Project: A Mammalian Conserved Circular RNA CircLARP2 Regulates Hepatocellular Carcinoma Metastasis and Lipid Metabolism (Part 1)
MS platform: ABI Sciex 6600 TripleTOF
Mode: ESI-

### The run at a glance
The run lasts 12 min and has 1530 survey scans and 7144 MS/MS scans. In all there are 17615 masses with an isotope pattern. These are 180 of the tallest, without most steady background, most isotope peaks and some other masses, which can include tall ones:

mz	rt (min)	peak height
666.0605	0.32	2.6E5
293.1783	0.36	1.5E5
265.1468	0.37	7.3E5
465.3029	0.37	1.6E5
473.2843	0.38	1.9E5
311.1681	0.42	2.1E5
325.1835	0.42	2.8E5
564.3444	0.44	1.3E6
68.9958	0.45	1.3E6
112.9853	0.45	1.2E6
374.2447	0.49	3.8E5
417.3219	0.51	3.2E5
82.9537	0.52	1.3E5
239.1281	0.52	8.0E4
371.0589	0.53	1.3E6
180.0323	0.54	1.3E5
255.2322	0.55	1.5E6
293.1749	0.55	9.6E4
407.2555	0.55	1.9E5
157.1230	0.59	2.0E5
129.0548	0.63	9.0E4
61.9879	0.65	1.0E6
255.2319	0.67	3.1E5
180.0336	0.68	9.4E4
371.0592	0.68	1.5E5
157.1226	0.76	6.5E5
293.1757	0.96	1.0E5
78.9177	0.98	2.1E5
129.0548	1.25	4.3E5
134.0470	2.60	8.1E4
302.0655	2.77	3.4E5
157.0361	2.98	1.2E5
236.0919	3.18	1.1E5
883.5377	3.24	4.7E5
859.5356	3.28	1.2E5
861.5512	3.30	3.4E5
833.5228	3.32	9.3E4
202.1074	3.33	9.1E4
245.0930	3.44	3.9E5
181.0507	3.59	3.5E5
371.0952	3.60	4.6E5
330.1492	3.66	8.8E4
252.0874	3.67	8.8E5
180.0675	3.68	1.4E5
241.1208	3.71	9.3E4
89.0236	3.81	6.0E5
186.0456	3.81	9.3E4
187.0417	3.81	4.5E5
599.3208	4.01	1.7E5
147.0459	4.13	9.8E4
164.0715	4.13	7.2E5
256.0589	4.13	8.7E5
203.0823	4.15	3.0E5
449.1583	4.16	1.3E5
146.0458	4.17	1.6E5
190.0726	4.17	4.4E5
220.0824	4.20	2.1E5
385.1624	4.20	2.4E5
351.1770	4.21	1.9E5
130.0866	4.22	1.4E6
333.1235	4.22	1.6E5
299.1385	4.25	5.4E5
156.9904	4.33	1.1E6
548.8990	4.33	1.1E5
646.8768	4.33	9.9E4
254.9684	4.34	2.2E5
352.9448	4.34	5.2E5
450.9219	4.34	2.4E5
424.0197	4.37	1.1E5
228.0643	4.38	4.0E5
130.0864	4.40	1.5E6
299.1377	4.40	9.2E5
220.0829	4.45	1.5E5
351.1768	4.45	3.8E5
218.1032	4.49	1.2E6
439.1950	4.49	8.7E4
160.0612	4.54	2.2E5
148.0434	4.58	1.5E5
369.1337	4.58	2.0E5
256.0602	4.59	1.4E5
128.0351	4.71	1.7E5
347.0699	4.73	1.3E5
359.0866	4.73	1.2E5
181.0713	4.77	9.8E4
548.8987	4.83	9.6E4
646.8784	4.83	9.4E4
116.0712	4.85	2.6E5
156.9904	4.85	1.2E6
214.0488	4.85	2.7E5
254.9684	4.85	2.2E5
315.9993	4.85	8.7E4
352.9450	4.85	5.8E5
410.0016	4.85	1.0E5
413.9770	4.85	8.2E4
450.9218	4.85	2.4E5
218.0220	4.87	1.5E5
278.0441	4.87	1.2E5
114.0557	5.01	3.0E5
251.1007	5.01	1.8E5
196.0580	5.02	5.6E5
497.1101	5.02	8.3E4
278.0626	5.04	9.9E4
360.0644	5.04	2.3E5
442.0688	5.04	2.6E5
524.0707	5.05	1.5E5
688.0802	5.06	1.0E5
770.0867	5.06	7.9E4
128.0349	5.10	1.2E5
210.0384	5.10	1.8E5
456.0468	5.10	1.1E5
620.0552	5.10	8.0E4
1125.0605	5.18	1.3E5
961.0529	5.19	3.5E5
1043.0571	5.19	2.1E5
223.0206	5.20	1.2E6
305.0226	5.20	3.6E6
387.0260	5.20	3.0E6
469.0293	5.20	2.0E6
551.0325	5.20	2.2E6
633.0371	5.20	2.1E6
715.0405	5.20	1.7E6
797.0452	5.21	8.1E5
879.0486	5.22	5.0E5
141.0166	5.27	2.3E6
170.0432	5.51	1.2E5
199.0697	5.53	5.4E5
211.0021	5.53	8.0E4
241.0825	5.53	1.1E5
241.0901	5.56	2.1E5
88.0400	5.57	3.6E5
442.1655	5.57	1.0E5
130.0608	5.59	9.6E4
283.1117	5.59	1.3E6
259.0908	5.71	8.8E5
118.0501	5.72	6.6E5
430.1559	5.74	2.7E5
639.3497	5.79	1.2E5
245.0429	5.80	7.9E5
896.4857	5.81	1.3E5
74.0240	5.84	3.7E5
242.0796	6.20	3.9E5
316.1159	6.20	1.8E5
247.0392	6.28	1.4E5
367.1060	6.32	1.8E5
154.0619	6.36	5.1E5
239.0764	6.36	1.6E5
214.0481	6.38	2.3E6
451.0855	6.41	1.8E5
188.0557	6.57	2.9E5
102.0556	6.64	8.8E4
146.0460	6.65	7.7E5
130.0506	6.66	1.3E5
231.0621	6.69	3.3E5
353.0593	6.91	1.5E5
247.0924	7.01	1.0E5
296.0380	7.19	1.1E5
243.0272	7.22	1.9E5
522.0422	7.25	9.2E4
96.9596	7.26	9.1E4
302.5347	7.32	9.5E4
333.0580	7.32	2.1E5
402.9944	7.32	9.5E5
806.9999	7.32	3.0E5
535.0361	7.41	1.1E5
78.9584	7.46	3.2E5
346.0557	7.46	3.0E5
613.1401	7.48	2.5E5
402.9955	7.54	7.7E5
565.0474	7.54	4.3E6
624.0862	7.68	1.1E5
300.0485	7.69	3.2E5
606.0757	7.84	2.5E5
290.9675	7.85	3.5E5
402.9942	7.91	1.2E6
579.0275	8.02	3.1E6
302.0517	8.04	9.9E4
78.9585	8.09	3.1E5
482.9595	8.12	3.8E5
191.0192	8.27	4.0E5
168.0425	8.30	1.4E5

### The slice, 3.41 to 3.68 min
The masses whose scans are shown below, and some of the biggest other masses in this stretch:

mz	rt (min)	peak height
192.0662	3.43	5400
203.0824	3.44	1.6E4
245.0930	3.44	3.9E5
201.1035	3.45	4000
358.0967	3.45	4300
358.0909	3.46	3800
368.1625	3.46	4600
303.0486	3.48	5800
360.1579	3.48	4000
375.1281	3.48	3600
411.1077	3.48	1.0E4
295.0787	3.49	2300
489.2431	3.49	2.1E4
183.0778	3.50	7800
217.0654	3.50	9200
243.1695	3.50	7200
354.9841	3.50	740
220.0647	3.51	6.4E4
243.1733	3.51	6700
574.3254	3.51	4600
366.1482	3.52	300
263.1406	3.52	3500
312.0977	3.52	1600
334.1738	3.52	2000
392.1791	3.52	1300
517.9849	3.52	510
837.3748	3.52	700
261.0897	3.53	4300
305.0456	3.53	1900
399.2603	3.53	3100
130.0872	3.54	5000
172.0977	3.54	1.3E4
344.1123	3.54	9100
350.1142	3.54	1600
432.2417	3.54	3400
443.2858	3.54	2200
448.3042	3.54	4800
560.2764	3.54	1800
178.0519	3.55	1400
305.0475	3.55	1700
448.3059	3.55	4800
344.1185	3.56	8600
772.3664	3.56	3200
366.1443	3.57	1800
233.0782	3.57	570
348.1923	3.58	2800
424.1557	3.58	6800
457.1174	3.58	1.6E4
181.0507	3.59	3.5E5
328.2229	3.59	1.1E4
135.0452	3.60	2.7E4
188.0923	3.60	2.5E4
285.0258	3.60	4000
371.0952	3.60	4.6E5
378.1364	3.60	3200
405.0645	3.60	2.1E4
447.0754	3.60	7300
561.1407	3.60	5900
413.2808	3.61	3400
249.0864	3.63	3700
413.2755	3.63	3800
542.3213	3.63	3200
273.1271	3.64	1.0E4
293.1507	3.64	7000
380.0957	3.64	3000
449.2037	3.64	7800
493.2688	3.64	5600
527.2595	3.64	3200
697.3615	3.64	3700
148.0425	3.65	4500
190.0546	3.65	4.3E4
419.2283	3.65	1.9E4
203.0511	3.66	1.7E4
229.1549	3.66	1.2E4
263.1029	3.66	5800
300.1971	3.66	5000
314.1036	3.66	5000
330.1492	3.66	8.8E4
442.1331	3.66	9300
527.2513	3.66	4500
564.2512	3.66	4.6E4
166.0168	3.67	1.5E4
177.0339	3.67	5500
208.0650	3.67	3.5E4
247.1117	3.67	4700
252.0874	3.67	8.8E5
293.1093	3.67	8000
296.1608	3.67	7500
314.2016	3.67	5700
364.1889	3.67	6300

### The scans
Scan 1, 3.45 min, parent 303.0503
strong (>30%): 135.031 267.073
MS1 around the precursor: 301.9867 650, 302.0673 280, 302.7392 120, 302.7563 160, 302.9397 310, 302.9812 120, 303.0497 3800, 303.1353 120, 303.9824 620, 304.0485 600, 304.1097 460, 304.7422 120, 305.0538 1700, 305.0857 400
Likely Inosine, O=c1nc[nH]c2c1ncn2C1OC(CO)C(O)C1O (C10H12N4O5, [M+Cl]-).
Annotated peaks: 267.073 = C10H11N4O5- (loss of HCl)
Ranked candidates for C10H12N4O5 [M+Cl]-: Inosine, O=c1nc[nH]c2c1ncn2C1OC(CO)C(O)C1O: 78%; something else: 22%

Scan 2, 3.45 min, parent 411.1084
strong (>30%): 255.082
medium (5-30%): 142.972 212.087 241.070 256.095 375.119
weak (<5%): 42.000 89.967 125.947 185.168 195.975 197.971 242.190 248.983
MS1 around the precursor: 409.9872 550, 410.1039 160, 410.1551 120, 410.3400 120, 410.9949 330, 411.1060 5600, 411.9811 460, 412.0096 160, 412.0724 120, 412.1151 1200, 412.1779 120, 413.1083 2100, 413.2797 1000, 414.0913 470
Likely Riboflavin, Cc1cc2nc3c(=O)[nH]c(=O)nc-3n(CC(O)C(O)C(O)CO)c2cc1C (C17H20N4O6, [M+Cl]-). Likely class: Pteridines and derivatives. Another ion of the same compound would help confirm this.
Annotated peaks: 241.070 = C6H14ClN4O4-; 255.082 = C16H14ClN-•

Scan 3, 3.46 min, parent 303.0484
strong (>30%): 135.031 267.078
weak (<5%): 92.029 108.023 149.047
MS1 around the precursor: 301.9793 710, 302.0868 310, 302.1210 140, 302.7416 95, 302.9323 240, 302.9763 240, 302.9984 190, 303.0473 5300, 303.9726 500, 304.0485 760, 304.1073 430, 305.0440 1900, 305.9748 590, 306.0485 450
Tentatively Inosine, O=c1nc[nH]c2c1ncn2C1OC(CO)C(O)C1O or a related isomer (C10H12N4O5, [M+Cl]-).
Ranked candidates for C10H12N4O5 [M+Cl]-: Inosine, O=c1nc[nH]c2c1ncn2C1OC(CO)C(O)C1O: 33%; Allopurinol riboside, OCC1OC(n2ncc3c(O)ncnc32)C(O)C1O: 5%; something else: 62%

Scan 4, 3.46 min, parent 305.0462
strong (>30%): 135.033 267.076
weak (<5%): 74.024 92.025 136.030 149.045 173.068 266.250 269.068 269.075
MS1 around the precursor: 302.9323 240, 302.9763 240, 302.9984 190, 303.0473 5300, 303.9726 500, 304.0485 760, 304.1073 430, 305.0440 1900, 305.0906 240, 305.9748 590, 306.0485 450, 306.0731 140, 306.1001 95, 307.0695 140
Best ion formula, uncertain: C10H12ClN4O5-. The selected precursor is its M+2 isotope peak.

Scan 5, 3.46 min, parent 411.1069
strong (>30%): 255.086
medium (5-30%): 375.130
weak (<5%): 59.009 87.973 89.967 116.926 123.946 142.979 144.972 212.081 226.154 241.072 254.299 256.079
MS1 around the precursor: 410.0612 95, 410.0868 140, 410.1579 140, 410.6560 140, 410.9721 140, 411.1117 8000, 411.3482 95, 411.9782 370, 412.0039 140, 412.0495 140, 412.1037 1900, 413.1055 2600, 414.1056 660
Likely Riboflavin, Cc1cc2nc3c(=O)[nH]c(=O)nc-3n(CC(O)C(O)C(O)CO)c2cc1C (C17H20N4O6, [M+Cl]-).

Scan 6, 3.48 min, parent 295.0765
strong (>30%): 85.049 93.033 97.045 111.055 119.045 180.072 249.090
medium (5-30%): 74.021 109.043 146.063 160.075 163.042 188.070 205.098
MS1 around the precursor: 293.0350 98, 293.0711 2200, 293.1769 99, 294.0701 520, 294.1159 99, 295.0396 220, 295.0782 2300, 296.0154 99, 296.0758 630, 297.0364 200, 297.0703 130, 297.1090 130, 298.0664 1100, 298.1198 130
Best ion formula, uncertain: C13H15N2O4S-.
Annotated peaks: 109.043 = C2H9N2OS-; 111.055 = C5H7N2O-; 119.045 = C3H7N2O3-; 180.072 = C9H12N2S-•; 188.070 = C11H10NO2-; 205.098 = C11H13N2O2- (loss of C2H2O2S)
Ranked candidates for C13H16N2O4S [M-H]-: O=C(O)C(Cc1ccc(O)cc1)NC(=O)C1NCCS1 (in silico): 9%; O=C(O)C(Cc1ccc(O)cc1)NC(=O)C1CSCN1: 5%; something else: 86%

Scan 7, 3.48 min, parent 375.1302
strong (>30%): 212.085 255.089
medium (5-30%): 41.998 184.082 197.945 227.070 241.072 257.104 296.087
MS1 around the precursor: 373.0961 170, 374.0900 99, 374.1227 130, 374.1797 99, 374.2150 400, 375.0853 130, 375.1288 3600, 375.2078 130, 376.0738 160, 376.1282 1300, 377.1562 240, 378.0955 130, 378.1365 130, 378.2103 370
Appears at about the same time as scan 2, and together they fit one molecule, C17H20N4O6, as [M+Cl]- there and [M-H]- here. Likely Riboflavin, Cc1cc2nc3c(=O)[nH]c(=O)nc-3n(CC(O)C(O)C(O)CO)c2cc1C (C17H20N4O6, [M-H]-). Likely class: Pteridines and derivatives.
Annotated peaks: 41.998 = CNO- cyanate; 212.085 = C14H12O2-•; 227.070 = C14H11O3-; 296.087 = C12H14N3O6- (loss of C5H5N)
Ranked candidates for C17H20N4O6 [M-H]-: Riboflavin, Cc1cc2nc3c(=O)[nH]c(=O)nc-3n(CC(O)C(O)C(O)CO)c2cc1C: 80%; something else: 20%

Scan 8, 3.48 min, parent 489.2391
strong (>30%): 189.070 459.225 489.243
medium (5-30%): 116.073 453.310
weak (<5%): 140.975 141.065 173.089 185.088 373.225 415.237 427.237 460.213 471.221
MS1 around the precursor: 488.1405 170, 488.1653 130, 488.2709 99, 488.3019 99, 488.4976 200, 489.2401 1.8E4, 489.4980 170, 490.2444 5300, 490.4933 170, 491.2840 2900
Mass differences fit CH2O to 459.225. Candidate ion formulas, none certain: C27H35F2N2O2S- 0.51; C29H33N2O5- 0.10. The first would be C27H36F2N2O2S as [M-H]-. Assuming C27H35F2N2O2S-: fragments: 460.213 C26H32F2NO2S-, 459.225 C26H33F2N2OS-, 116.073 C5H10NO2-.

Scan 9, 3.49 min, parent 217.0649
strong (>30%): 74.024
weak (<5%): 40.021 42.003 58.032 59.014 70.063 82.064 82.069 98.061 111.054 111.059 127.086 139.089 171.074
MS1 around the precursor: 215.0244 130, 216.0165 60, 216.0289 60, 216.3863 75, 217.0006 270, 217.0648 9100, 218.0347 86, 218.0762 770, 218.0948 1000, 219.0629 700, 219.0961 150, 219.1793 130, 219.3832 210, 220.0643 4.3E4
Small ions: 74.024 C2H4NO2-. Candidate ion formulas, none certain: C8H13N2O3S- 0.20.

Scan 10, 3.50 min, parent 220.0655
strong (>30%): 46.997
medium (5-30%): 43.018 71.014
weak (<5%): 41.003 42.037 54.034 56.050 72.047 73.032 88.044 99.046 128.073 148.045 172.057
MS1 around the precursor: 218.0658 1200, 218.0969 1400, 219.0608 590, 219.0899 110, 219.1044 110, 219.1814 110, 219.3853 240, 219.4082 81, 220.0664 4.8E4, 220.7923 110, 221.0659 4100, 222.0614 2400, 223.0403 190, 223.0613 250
[M-H]- of C8H15NO4S; best candidate, uncertain: N-lactoyl-Methionine, CSCCC(NC(=O)C(C)O)C(=O)O. Likely class: Carboxylic acids and derivatives.
Annotated peaks: 46.997 = CH3S-; 71.014 = C3H3O2-
Ranked candidates for C8H15NO4S [M-H]-: N-lactoyl-Methionine, CSCCC(NC(=O)C(C)O)C(=O)O: 65%; something else: 35%

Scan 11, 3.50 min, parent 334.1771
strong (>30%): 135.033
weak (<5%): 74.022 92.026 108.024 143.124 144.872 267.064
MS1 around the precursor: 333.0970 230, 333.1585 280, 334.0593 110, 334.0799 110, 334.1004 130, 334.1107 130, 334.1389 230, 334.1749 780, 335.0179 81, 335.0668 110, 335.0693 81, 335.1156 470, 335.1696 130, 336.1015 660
Best ion formula, uncertain: C17H24N3O4-.
Annotated peaks: 135.033 = C7H5NO2-•

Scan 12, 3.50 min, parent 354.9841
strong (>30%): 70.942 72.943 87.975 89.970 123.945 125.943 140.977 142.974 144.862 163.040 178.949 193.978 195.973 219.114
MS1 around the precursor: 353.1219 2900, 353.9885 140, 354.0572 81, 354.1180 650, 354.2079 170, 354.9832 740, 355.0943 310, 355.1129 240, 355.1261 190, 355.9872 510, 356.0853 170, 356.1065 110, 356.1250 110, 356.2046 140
Likely inorganic or metal-containing ion. The spectrum may be mixed.

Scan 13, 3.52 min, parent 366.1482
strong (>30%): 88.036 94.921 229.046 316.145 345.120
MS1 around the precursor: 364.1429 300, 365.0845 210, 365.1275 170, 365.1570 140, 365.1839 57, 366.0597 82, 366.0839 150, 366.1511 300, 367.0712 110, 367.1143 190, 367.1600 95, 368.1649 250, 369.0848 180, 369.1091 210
Best ion formula, uncertain: C19H25ClNO4-. Much of the strong signal is not assigned to this ion. The spectrum may be mixed.

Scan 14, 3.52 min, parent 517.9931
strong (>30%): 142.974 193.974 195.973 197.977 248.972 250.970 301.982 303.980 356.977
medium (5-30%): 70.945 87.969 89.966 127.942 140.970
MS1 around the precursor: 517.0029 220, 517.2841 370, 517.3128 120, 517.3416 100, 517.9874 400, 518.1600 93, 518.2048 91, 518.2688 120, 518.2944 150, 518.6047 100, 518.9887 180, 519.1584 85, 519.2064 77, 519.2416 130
Likely inorganic or metal-containing ion.

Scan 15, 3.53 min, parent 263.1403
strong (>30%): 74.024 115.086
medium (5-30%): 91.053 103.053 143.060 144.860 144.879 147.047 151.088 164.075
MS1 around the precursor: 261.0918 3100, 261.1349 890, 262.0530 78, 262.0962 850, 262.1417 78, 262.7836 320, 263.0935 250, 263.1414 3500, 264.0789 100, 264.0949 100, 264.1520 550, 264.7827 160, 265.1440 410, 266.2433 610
Best ion formula, uncertain: C14H19N2O3-. This scan alone may not settle the call. Much of the strong signal is not assigned to this ion.

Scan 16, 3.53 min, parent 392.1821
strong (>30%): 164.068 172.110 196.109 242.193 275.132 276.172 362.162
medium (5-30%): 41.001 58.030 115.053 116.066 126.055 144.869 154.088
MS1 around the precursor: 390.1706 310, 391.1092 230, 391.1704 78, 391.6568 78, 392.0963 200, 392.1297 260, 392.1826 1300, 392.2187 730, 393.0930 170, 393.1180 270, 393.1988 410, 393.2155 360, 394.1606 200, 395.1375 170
Small ions: 58.030 C2H4NO-. Candidate ion formulas, none certain: C19H26N3O6- 0.25. The spectrum may be mixed.

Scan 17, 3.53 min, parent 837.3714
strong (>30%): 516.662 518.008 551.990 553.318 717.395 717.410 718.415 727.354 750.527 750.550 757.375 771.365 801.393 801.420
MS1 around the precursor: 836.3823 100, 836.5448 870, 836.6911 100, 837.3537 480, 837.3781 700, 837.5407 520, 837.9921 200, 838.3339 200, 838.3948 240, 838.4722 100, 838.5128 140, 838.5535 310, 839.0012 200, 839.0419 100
Mass differences fit HCl to 801.393. The spectrum may be mixed.

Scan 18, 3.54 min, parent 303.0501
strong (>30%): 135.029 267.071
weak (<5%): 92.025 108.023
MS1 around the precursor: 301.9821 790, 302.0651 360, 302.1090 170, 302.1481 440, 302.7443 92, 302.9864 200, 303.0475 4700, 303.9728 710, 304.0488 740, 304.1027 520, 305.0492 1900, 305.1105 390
Likely Inosine, O=c1nc[nH]c2c1ncn2C1OC(CO)C(O)C1O (C10H12N4O5, [M+Cl]-).
Annotated peaks: 135.029 = C4H7O5-; 267.071 = C10H11N4O5- (loss of HCl)
Ranked candidates for C10H12N4O5 [M+Cl]-: Inosine, O=c1nc[nH]c2c1ncn2C1OC(CO)C(O)C1O: 78%; something else: 22%

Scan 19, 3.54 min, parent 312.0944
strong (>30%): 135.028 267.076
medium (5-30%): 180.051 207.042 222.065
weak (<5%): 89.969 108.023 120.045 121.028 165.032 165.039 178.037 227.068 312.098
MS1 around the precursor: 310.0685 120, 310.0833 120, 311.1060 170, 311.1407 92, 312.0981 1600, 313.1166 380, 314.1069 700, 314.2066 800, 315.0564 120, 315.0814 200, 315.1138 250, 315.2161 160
Likely formula C11H15N5O6 ([M-H]-, ion C11H14N5O6-). This scan alone may not settle the call.
Annotated peaks: 178.037 = C6H4N5O2-; 180.051 = C5H10NO6-; 207.042 = C9H7N2O4-; 227.068 = C9H11N2O5- (loss of C2H3N3O); 312.098 = precursor
Ranked candidates for C11H15N5O6 [M-H]-: COc1nc2c(=O)[nH]c(N)nc2n1C1OC(CO)C(O)C1O: 10%; Cn1c(=O)n(C2OC(CO)C(O)C2O)c2nc(N)[nH]c(=O)c21: 7%; something else: 83%

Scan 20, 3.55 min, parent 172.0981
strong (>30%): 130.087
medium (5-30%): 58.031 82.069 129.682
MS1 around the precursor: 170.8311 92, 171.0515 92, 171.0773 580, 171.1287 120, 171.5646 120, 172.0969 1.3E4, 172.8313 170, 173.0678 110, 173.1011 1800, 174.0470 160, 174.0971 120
Likely formula C8H15NO3 ([M-H]-, ion C8H14NO3-). Likely class: Carboxylic acids and derivatives.
Annotated peaks: 130.087 = C6H12NO2- (loss of C2H2O)
Ranked candidates for C8H15NO3 [M-H]-: N-acetyl-l-leucine, CC(=O)NC(CC(C)C)C(=O)O: 17%; N-acetyl-d-norleucine, CCCCC(NC(C)=O)C(=O)O: 12%; N-Acetyl-allo-isoleucine, CCC(C)C(NC(C)=O)C(=O)O: 8%; something else: 63%

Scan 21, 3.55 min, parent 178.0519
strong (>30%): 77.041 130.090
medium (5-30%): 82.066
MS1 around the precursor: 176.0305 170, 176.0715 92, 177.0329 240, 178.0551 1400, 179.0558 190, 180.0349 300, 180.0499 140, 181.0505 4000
Best ion formula, uncertain: C9H8NO3-. Much of the strong signal is not assigned to this ion.

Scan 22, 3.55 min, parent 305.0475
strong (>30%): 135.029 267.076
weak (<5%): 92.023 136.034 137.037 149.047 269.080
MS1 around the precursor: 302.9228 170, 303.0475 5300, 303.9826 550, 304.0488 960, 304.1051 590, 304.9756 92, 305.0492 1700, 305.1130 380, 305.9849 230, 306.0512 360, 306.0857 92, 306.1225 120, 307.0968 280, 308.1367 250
Likely Inosine, O=c1nc[nH]c2c1ncn2C1OC(CO)C(O)C1O (C10H12N4O5, [M+Cl]-). The selected precursor is its M+2 isotope peak.

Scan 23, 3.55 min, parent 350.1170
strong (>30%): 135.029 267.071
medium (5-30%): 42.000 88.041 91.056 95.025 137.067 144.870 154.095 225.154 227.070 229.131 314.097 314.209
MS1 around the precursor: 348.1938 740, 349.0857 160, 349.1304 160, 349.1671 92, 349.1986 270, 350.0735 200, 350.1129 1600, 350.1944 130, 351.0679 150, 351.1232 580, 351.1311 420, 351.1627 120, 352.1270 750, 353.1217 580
Mass differences fit 2 H2O to 314.097. Small ions: 91.056 C7H7-, 88.041 C3H6NO2-. Candidate ion formulas, none certain: C16H20N3O4S- 0.12.

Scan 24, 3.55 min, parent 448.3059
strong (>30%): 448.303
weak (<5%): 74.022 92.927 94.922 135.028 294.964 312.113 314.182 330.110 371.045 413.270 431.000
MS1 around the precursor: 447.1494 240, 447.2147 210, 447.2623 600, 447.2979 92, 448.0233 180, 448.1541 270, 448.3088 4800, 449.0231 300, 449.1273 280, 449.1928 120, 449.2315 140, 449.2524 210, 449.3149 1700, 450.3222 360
Best ion formula, uncertain: C26H42NO5-.

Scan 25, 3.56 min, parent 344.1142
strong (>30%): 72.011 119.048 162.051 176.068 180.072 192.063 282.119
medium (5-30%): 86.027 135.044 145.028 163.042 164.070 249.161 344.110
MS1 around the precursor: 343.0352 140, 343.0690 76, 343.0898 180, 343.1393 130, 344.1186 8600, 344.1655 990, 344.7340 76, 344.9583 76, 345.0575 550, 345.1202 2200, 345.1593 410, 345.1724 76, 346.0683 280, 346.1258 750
Ion formula C18H18NO6-; adduct and structure open. This scan alone may not settle the call. Much of the strong signal is not assigned to this ion.

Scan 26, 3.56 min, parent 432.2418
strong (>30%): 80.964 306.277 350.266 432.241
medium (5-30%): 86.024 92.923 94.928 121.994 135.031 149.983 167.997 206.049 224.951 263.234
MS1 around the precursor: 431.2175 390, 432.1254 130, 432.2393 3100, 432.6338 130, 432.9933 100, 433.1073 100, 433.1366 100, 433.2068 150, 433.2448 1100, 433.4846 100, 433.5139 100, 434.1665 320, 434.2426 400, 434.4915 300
Best ion formula, uncertain: C21H38NO6S-.

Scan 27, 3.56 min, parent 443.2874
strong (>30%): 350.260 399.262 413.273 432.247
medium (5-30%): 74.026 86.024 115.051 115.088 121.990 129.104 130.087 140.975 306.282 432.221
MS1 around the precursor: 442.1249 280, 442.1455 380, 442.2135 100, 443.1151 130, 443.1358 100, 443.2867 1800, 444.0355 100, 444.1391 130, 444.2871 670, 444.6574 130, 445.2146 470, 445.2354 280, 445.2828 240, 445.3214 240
Small ions: 115.088 C5H11N2O-, 86.024 C3H4NO2-, 74.026 C2H4NO2-.

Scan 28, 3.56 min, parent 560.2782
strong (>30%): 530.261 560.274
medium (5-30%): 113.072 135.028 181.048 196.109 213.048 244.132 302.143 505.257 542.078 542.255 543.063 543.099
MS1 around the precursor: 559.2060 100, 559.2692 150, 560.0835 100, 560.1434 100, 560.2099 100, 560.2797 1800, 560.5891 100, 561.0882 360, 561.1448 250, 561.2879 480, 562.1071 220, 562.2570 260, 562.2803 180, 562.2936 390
Small ions: 113.072 C5H9N2O-.

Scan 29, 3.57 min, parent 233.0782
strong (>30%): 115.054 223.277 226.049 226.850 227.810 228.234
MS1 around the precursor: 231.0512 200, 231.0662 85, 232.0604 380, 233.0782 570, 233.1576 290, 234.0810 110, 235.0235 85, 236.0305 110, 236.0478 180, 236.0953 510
Best ion formula, uncertain: C9H15N2O3S-. The selected precursor is its M+2 isotope peak.

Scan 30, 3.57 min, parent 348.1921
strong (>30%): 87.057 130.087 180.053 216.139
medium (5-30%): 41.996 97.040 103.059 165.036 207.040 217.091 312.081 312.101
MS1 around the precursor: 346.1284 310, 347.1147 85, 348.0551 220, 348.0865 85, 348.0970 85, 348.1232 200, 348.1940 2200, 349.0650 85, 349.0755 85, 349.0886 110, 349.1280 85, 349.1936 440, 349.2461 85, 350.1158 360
Best ion formula, uncertain: C18H26N3O4-.
Annotated peaks: 87.057 = C3H7N2O-; 97.040 = C4H5N2O-; 130.087 = C6H12NO2-; 180.053 = C8H8N2O3-•; 207.040 = C9H7N2O4-; 216.139 = C14H18NO-; 217.091 = C16H11N-•
Ranked candidates for C18H27N3O4 [M-H]-: Ala-Phe-Leu, CC(C)CC(NC(=O)C(Cc1ccccc1)NC(=O)C(C)N)C(=O)O: 34%; Ala-Phe-Ile, CCC(C)C(NC(=O)C(Cc1ccccc1)NC(=O)C(C)N)C(=O)O: 8%; something else: 58%

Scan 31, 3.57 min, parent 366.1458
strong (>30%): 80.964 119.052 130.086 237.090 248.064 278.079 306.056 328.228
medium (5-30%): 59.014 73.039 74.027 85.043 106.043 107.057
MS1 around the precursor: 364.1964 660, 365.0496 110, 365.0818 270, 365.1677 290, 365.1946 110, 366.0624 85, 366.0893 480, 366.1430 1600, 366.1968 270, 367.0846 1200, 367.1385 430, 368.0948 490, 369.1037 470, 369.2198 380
Best ion formula, uncertain: C20H20N3O4-. This scan alone may not settle the call. Much of the strong signal is not assigned to this ion.

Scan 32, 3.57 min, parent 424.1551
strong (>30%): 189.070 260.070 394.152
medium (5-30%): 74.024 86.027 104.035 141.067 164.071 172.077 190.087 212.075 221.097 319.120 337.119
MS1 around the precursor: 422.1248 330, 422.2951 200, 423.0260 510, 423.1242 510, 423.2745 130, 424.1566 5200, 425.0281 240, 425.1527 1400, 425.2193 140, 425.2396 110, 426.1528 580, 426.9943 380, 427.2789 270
Likely formula C19H27N3O6S ([M-H]-, ion C19H26N3O6S-). Likely class: Polypeptides.
Annotated peaks: 74.024 = C2H4NO2-; 104.035 = C3H6NO3-; 141.067 = C6H9N2O2-; 164.071 = C9H10NO2-; 172.077 = C11H10NO-; 190.087 = C11H12NO2-; 212.075 = C10H14NO2S-; 337.119 = C19H17N2O4-
Ranked candidates for C19H27N3O6S [M-H]-: CSCCC(NC(C)=O)C(=O)NC(Cc1ccccc1)C(=O)NC(CO)C(=O)O (in silico): 22%; something else: 78%

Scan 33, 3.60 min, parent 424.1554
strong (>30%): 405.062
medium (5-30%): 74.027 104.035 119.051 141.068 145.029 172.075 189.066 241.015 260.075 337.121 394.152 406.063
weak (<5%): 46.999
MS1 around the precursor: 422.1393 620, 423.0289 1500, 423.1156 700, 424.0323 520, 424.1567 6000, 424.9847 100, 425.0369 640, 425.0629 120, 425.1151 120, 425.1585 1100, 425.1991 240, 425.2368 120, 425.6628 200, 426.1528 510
Ion formula C19H26N3O6S-; adduct and structure open. This scan alone may not settle the call. Much of the strong signal is not assigned to this ion.

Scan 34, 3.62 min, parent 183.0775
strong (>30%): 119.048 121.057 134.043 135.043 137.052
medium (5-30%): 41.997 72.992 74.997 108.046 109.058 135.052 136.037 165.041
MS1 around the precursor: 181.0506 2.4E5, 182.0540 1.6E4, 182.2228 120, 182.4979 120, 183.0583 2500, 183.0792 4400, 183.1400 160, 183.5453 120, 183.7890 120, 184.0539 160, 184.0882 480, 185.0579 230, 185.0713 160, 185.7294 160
Mass differences fit C2H5NO2 to 108.046. Small ions: 108.046 C6H6NO-, 72.992 C2HO3-.

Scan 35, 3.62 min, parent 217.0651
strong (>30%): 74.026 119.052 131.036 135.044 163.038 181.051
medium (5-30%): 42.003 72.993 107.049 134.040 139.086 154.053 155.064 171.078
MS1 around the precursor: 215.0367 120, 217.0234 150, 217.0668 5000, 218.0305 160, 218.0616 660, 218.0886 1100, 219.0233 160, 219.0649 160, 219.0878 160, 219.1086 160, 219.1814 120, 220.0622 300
Likely formula C8H14N2O3S ([M-H]-, ion C8H13N2O3S-). Likely class: Carboxylic acids and derivatives. This scan alone may not settle the call.
Annotated peaks: 72.993 = C2HO3-; 74.026 = C2H4NO2-; 107.049 = C7H7O-; 119.052 = C5H11OS- (loss of C3H2N2O2); 135.044 = C8H7O2-; 155.064 = C7H11N2S- (loss of CH2O3); 171.078 = C7H11N2O3- (loss of CH2S)
Ranked candidates for C8H14N2O3S [M-H]-: CC1(C)SCNC1C(=O)NCC(=O)O (in silico): 12%; something else: 88%

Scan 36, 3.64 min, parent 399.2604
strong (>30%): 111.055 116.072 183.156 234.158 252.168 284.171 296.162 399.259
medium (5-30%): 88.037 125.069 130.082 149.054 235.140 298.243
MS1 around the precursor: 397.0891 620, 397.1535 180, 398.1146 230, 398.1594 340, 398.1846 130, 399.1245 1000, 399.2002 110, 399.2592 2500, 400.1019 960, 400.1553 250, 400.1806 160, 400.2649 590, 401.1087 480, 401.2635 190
Small ions: 116.072 C5H10NO2-.

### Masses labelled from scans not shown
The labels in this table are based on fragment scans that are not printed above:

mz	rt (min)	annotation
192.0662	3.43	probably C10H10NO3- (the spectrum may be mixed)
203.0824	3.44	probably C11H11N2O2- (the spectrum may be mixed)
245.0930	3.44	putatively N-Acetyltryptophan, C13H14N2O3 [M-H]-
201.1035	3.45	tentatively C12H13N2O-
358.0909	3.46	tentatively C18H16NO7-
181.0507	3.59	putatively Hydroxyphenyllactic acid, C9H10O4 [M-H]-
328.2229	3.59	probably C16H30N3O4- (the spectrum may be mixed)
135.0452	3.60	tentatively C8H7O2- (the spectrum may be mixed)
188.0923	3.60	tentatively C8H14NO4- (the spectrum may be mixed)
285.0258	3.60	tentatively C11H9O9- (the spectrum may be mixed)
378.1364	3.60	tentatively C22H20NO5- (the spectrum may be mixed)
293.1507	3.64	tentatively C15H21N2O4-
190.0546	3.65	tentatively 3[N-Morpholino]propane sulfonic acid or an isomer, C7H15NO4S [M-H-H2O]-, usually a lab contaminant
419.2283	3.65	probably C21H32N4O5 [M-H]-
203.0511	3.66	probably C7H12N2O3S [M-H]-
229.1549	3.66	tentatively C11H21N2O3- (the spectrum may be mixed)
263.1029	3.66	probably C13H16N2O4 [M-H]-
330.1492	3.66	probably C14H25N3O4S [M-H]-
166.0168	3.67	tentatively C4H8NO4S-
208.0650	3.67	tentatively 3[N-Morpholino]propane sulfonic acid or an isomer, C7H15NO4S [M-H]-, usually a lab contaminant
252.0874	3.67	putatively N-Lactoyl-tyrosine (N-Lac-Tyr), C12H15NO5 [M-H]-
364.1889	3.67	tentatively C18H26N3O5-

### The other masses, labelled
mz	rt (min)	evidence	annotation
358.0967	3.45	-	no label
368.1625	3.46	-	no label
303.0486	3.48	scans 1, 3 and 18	likely Inosine, C10H12N4O5 [M+Cl]-
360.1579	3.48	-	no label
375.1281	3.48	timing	probably [M-H]- of the molecule that gives 411.1077 (likely Riboflavin)
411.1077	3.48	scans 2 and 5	likely Riboflavin, C17H20N4O6 [M+Cl]-
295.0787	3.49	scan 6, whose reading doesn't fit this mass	no label
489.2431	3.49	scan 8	no label
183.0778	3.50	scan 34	no label
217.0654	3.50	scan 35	probably C8H14N2O3S [M-H]-
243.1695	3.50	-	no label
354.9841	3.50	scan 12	probably an inorganic or metal-containing ion
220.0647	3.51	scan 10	tentatively N-lactoyl-Methionine, C8H15NO4S [M-H]-
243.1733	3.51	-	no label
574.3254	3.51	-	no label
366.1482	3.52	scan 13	tentatively C19H25ClNO4- (the spectrum may be mixed)
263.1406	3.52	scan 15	tentatively C14H19N2O3- (the spectrum may be mixed)
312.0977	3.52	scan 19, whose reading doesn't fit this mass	no label
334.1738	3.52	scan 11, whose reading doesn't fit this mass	no label
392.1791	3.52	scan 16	no label
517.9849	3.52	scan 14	probably an inorganic or metal-containing ion
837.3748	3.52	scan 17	no label
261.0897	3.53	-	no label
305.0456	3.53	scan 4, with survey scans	probably an isotope peak of 303.0486
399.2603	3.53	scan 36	no label
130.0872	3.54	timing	probably an in-source fragment of the molecule that gives 172.0977 (C8H15NO3)
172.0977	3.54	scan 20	probably C8H15NO3 [M-H]-
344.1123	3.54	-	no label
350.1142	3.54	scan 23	no label
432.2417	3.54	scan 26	tentatively C21H38NO6S-
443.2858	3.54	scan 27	no label
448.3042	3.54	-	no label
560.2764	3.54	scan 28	no label
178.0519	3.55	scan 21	tentatively C9H8NO3- (the spectrum may be mixed)
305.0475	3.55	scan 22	perhaps an isotope peak of C10H12ClN4O5-
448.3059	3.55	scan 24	tentatively C26H42NO5-
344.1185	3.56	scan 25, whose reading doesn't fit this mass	no label
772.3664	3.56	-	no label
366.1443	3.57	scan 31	tentatively C20H20N3O4- (the spectrum may be mixed)
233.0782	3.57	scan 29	perhaps an isotope peak of C9H15N2O3S-
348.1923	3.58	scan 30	tentatively C18H26N3O4-
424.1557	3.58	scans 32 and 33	probably C19H27N3O6S [M-H]-
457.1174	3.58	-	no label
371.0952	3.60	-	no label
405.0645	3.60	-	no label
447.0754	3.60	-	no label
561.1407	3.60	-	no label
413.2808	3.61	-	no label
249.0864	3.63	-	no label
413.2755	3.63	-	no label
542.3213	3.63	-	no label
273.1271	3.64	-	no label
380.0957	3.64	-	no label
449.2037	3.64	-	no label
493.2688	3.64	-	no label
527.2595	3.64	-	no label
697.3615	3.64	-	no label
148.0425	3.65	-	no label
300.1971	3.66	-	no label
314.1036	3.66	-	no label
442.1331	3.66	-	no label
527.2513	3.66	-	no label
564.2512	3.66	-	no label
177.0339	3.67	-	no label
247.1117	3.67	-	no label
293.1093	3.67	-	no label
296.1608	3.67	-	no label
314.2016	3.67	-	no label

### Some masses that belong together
- At 3.48 min, 2 masses probably come from one molecule, likely Riboflavin (C17H20N4O6): 411.1077 [M+Cl]- and 375.1281 [M-H]-.
- At 3.54 min, 2 masses probably come from one molecule, C8H15NO3: 172.0977 [M-H]- and 130.0872 fragment.